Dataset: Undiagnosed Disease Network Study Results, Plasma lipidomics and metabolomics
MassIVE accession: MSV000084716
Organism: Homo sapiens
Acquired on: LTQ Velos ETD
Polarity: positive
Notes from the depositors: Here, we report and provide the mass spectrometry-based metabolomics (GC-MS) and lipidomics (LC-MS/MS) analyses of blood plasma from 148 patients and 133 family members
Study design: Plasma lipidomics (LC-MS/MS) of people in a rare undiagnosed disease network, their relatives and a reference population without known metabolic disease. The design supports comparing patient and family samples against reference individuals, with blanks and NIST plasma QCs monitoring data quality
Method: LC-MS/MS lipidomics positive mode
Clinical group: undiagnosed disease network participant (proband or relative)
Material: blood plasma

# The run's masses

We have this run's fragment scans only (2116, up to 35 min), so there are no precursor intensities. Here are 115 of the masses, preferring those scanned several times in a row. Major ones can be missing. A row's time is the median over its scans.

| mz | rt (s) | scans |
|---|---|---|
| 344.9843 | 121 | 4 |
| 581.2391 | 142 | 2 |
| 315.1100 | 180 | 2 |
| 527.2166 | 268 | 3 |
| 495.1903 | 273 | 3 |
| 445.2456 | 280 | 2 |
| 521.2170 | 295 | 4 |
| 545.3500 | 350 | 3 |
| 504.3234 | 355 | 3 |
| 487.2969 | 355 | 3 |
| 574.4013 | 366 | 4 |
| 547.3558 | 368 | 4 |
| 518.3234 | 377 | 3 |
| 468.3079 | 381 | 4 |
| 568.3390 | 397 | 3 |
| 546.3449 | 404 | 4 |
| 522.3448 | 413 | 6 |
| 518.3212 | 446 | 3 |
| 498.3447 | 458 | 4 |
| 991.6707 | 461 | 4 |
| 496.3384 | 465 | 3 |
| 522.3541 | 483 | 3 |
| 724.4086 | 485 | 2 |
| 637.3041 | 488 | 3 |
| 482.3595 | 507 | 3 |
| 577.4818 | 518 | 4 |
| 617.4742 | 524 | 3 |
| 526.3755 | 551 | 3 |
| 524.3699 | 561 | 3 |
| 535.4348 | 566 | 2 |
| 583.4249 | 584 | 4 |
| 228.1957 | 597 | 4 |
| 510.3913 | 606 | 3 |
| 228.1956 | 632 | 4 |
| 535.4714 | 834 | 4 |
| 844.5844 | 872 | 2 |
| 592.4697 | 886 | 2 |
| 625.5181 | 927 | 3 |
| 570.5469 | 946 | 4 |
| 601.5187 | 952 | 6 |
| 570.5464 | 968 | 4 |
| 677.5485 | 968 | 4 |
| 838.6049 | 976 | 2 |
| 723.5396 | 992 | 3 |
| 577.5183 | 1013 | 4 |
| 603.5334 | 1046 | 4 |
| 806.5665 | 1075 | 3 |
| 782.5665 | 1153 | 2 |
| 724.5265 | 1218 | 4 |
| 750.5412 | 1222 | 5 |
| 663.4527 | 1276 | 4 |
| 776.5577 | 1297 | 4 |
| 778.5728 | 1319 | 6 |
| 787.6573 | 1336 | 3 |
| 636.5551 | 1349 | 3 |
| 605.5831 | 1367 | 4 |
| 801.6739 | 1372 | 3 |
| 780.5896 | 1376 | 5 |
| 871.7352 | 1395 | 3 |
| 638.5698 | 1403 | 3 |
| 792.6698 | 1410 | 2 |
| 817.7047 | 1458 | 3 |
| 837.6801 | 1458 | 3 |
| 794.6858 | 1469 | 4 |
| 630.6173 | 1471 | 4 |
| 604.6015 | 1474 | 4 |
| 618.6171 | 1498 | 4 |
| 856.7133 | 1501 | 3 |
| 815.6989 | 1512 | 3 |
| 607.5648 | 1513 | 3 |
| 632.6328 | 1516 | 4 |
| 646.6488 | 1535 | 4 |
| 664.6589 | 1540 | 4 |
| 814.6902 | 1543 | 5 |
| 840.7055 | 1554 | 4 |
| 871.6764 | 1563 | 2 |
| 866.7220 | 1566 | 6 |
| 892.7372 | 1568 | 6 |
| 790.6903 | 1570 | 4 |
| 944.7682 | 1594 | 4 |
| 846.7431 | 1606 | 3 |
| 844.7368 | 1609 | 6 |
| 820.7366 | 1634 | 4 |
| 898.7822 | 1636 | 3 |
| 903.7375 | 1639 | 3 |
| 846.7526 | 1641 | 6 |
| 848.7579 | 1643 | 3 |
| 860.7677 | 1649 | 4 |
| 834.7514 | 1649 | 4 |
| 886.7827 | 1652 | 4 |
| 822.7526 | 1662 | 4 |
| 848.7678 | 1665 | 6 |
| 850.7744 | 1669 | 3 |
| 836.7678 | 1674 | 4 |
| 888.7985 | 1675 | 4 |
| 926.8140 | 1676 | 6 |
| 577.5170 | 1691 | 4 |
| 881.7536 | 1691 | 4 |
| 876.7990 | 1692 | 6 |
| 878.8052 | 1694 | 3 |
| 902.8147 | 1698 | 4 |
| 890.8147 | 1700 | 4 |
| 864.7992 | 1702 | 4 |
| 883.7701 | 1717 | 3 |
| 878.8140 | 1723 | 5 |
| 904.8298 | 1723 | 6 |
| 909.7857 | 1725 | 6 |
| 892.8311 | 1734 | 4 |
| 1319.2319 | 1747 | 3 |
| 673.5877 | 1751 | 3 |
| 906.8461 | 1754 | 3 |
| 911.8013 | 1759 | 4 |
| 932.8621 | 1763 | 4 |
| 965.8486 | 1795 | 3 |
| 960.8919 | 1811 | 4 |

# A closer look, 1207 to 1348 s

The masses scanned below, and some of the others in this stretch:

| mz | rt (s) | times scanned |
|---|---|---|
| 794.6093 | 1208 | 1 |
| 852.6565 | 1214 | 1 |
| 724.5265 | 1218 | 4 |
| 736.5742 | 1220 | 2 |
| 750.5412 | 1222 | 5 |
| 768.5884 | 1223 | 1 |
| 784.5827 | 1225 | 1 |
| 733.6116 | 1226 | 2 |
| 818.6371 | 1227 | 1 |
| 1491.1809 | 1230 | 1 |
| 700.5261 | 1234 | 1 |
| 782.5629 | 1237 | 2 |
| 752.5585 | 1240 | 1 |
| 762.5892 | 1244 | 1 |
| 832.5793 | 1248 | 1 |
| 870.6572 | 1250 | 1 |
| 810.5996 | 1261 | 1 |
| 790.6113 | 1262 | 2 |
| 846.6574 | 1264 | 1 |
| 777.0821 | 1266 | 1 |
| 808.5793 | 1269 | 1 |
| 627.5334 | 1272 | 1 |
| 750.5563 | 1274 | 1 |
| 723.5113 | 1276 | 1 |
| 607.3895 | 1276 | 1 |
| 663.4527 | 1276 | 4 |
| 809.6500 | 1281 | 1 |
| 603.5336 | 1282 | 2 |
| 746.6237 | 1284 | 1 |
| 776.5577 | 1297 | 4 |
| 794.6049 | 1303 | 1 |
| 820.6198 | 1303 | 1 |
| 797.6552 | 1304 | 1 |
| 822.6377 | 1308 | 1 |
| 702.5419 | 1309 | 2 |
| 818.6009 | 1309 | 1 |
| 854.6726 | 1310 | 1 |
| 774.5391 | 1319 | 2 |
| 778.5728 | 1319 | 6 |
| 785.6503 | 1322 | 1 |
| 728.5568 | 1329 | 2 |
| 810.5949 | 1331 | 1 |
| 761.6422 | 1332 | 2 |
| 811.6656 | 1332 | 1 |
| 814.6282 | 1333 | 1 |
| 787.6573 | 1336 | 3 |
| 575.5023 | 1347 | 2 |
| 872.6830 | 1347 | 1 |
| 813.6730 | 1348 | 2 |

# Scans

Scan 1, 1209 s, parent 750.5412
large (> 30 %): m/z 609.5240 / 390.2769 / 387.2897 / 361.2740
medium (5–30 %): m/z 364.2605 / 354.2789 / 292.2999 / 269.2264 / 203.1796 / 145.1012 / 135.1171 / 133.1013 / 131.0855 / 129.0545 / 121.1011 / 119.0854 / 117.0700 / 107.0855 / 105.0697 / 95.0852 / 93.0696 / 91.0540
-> Lipid PE O-38:6 (C43H76NO7P, [M+H]+); chains and positions are not fixed. Estimated probability 0.94.
Peaks: 609.5240 = C41H69O3+; 390.2769 = C20H41NO4P+; 387.2897 = C25H39O3+; 364.2605 = C18H39NO4P+; 361.2740 = C23H37O3+; 354.2789 = C24H36NO+; 292.2999 = C20H38N+; 269.2264 = C20H29+; 203.1796 = C15H23+; 145.1012 = C11H13+; 135.1171 = C10H15+; 133.1013 = C10H13+; 131.0855 = C10H11+; 129.0545 = C6H9O3+; 121.1011 = C9H13+; 119.0854 = C9H11+; 117.0700 = C9H9+; 107.0855 = C8H11+; 105.0697 = C8H9+; 95.0852 = C7H11+; 93.0696 = C7H9+; 91.0540 = C7H7+

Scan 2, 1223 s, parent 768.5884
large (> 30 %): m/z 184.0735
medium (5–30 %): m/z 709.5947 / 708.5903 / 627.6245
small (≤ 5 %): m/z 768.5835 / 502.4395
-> [M+H]+ of PC O-36:4, C44H82NO7P (rule-based lipid annotation). Sum composition; the individual chains are not resolved.
Peaks: 768.5835 = C44H83NO7P+ (precursor); 502.4395 = C29H61NO3P+; 184.0735 = C5H15NO4P+

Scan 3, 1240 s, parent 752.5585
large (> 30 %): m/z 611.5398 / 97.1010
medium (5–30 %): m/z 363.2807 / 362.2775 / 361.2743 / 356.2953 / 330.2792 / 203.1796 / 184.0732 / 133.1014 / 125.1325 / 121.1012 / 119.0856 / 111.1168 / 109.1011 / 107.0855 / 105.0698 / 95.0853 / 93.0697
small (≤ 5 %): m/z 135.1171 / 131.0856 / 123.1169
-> Composition C43H79NO7P+; not identified further. Estimated probability 0.99. Likely class: Glycerophospholipids.
Peaks: 611.5398 = C41H71O3+; 361.2743 = C23H37O3+; 356.2953 = C24H38NO+; 330.2792 = C22H36NO+; 203.1796 = C15H23+; 184.0732 = C5H15NO4P+; 135.1171 = C10H15+; 133.1014 = C10H13+; 131.0856 = C10H11+; 125.1325 = C9H17+; 123.1169 = C9H15+; 121.1012 = C9H13+; 119.0856 = C9H11+; 111.1168 = C8H15+; 109.1011 = C8H13+; 107.0855 = C8H11+; 105.0698 = C8H9+; 97.1010 = C7H13+; 95.0853 = C7H11+; 93.0697 = C7H9+

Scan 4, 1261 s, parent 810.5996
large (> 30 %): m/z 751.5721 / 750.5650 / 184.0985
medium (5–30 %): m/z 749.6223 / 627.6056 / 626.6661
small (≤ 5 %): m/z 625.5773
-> Ion formula probably C46H85NO8P+. Some main peaks are unassigned, so the spectrum may be mixed.

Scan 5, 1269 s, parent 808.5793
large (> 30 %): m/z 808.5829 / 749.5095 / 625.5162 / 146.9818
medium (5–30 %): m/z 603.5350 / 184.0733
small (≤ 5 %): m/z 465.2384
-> Ion formula probably C44H84NNaO8P+. Estimated probability 0.64. Likely class: Glycerophospholipids.
Peaks: 808.5829 = C44H84NNaO8P+ (precursor); 749.5095 = C41H75NaO8P+ (C3H9N lost); 603.5350 = C39H71O4+; 146.9818 = C2H5NaO4P+

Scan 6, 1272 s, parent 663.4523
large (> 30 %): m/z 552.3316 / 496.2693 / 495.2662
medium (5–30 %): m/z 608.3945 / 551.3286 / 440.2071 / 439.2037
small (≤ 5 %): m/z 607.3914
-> Likely Tris(2,4-di-tert-butylphenyl)phosphate, CC(C)(C)c1ccc(OP(=O)(Oc2ccc(C(C)(C)C)cc2C(C)(C)C)Oc2ccc(C(C)(C)C)cc2C(C)(C)C)c(C(C)(C)C)c1 (C42H63O4P, [M+H]+).

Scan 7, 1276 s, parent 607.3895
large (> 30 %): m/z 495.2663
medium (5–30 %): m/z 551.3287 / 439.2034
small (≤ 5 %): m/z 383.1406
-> Ion C38H56O4P+, likely [M+H]+ of C38H55O4P; structure open. Estimated probability 0.88. Likely class: Organic phosphoric acids and derivatives.
Peaks: 551.3287 = C34H48O4P+ (C4H8 lost); 495.2663 = C30H40O4P+; 439.2034 = C26H32O4P+
Structure candidates for C38H55O4P [M+H]+, most likely first: 0.16 CC(C)(C)c1ccc(OP(=O)(Oc2ccc(C(C)(C)C)cc2C(C)(C)C)Oc2ccc(C(C)(C)C)cc2C(C)(C)C)cc1 (in silico); 0.04 (2-tert-butylphenyl) bis(2,4-ditert-butylphenyl) phosphate, CC(C)(C)c1ccc(OP(=O)(Oc2ccccc2C(C)(C)C)Oc2ccc(C(C)(C)C)cc2C(C)(C)C)c(C(C)(C)C)c1; 0.80 other

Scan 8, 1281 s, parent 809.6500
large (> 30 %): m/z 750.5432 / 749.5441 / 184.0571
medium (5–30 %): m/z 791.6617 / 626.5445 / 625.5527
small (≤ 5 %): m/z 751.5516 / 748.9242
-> Ion formula probably C47H90N2O6P+. This scan alone may not settle the call. Some main peaks are unassigned, so the spectrum may be mixed.

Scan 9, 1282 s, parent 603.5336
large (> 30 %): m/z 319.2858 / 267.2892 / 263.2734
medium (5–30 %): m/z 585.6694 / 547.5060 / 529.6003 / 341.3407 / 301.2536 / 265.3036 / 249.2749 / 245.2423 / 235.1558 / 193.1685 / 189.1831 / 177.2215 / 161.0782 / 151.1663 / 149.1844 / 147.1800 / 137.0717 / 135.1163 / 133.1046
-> Ion formula probably C39H71O4+.

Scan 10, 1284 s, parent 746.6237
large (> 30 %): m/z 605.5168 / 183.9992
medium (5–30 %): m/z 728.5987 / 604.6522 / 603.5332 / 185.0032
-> Ion formula probably C42H86N2O6P+. The selected precursor is its M+1 isotope peak.

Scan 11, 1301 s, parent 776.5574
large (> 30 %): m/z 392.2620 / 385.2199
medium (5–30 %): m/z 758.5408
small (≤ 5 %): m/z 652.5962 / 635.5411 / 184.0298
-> Ion formula probably C45H79NO7P+. This scan alone may not settle the call. Estimated probability 0.78.

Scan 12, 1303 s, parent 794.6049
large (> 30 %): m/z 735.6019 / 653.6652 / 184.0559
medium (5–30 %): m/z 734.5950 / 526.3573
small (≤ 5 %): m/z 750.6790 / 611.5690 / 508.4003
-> Ion formula probably C46H85NO7P+.

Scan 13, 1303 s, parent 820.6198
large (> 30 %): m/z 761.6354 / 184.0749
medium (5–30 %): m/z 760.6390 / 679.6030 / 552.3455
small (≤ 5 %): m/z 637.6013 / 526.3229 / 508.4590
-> Ion formula probably C48H87NO7P+. This scan alone may not settle the call. Estimated probability 0.86.
Peaks: 679.6030 = C46H79O3+; 552.3455 = C30H51NO6P+; 184.0749 = C12H10NO+

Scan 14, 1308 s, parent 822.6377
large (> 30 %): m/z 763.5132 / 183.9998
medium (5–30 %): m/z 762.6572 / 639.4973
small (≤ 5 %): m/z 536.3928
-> Ion C48H89NO7P+, likely [M+H]+ of C48H88NO7P; structure open. This scan alone may not settle the call. Estimated probability 0.74.
Peaks: 639.4973 = C37H70NO5P+•; 183.9998 = C3H7NO6P+

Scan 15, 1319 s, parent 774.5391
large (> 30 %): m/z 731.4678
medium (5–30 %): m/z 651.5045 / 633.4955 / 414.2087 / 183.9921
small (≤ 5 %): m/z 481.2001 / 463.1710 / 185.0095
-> Ion formula probably C43H78NNaO7P+. This scan alone may not settle the call. Some main peaks are unassigned, so the spectrum may be mixed.

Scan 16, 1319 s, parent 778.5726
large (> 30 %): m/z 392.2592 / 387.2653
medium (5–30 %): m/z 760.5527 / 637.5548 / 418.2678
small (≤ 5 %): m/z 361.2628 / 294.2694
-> Ion C45H81NO7P+, likely [M+H]+ of C45H80NO7P; structure open. Estimated probability 0.81. Likely class: Glycerophospholipids. This scan alone may not settle the call.
Peaks: 637.5548 = C43H73O3+; 392.2592 = C26H34NO2+; 387.2653 = C21H40O4P+

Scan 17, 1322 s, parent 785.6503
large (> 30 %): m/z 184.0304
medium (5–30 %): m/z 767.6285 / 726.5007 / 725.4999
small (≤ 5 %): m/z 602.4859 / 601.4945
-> Likely the lipid SM 40:2;O2 (C45H89N2O6P, [M+H]+). Estimated probability 0.84.

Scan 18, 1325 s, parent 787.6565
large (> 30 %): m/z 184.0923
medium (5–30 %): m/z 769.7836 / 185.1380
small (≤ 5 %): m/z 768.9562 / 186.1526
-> Ion formula probably C45H90N2O6P+. The selected precursor is its M+2 isotope peak.

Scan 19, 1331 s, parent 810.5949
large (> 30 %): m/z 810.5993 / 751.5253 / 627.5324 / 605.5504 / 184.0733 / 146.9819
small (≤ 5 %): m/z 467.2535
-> Ion formula probably C44H86NNaO8P+. This scan alone may not settle the call. Estimated probability 0.87.
Peaks: 810.5993 = C44H86NNaO8P+ (precursor); 751.5253 = C41H77NaO8P+ (C3H9N lost); 605.5504 = C39H73O4+; 467.2535 = C23H41NaO6P+; 146.9819 = C2H5NaO4P+

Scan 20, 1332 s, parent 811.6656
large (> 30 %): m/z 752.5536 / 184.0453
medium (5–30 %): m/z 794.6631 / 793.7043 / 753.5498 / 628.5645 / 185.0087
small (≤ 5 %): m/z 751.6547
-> Ion formula probably C45H93N2NaO6P+. This scan alone may not settle the call.

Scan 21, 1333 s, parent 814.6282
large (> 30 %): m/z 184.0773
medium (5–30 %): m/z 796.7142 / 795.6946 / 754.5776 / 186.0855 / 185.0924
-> Ion formula probably C46H89NO8P+. This scan alone may not settle the call.

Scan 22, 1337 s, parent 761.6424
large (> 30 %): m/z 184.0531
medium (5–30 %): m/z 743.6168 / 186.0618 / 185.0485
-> Ion formula probably C43H88N2O6P+. The selected precursor is its M+2 isotope peak.

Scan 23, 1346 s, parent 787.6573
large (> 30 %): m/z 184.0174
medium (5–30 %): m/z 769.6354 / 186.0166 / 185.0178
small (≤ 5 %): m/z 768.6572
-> Ion formula probably C45H90N2O6P+. The selected precursor is its M+2 isotope peak.

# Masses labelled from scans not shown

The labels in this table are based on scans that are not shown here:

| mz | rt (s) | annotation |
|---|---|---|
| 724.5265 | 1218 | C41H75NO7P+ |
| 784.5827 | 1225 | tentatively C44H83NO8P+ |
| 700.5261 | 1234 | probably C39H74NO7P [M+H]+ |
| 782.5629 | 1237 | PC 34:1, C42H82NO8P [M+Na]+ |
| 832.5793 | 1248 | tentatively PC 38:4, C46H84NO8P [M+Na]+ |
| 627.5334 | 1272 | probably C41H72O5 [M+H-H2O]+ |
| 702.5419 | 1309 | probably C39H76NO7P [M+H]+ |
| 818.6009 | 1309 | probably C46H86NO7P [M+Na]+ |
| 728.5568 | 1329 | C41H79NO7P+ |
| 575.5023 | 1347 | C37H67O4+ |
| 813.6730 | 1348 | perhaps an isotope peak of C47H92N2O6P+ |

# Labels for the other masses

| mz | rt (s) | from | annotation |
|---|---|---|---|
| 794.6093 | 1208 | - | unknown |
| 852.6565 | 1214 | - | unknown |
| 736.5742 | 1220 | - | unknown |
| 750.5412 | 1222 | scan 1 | PE O-38:6, C43H76NO7P [M+H]+ |
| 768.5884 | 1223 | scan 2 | PC O-36:4, C44H82NO7P [M+H]+ |
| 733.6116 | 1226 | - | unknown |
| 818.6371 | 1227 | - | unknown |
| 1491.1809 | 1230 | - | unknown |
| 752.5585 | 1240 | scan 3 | C43H79NO7P+ |
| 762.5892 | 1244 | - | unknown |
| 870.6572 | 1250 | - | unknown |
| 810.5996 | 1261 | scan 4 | tentatively C46H85NO8P+ (the spectrum may be mixed) |
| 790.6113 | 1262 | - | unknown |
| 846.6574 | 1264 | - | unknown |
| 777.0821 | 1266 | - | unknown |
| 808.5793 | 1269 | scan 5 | tentatively C44H84NNaO8P+ |
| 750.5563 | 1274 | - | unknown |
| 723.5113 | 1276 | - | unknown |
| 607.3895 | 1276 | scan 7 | probably C38H55O4P [M+H]+ |
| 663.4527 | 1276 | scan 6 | likely Tris(2,4-di-tert-butylphenyl)phosphate, C42H63O4P [M+H]+, usually a lab contaminant |
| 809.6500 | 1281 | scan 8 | tentatively C47H90N2O6P+ (the spectrum may be mixed) |
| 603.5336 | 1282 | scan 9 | tentatively C39H71O4+ |
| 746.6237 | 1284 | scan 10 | perhaps an isotope peak of C42H86N2O6P+ |
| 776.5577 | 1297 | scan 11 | tentatively C45H79NO7P+ |
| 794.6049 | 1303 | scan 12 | tentatively C46H85NO7P+ |
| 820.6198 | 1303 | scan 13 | tentatively C48H87NO7P+ |
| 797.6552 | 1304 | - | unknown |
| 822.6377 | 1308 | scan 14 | probably C48H88NO7P [M+H]+ |
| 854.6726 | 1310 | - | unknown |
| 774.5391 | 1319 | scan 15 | tentatively C43H78NNaO7P+ (the spectrum may be mixed) |
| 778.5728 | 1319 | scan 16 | probably C45H80NO7P [M+H]+ |
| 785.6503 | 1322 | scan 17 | likely SM 40:2;O2, C45H89N2O6P [M+H]+ |
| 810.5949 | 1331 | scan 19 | tentatively C44H86NNaO8P+ |
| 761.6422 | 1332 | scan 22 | perhaps an isotope peak of C43H88N2O6P+ |
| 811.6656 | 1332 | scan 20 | tentatively C45H93N2NaO6P+ |
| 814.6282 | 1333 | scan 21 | tentatively C46H89NO8P+ |
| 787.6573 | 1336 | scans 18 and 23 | perhaps an isotope peak of C45H90N2O6P+ |
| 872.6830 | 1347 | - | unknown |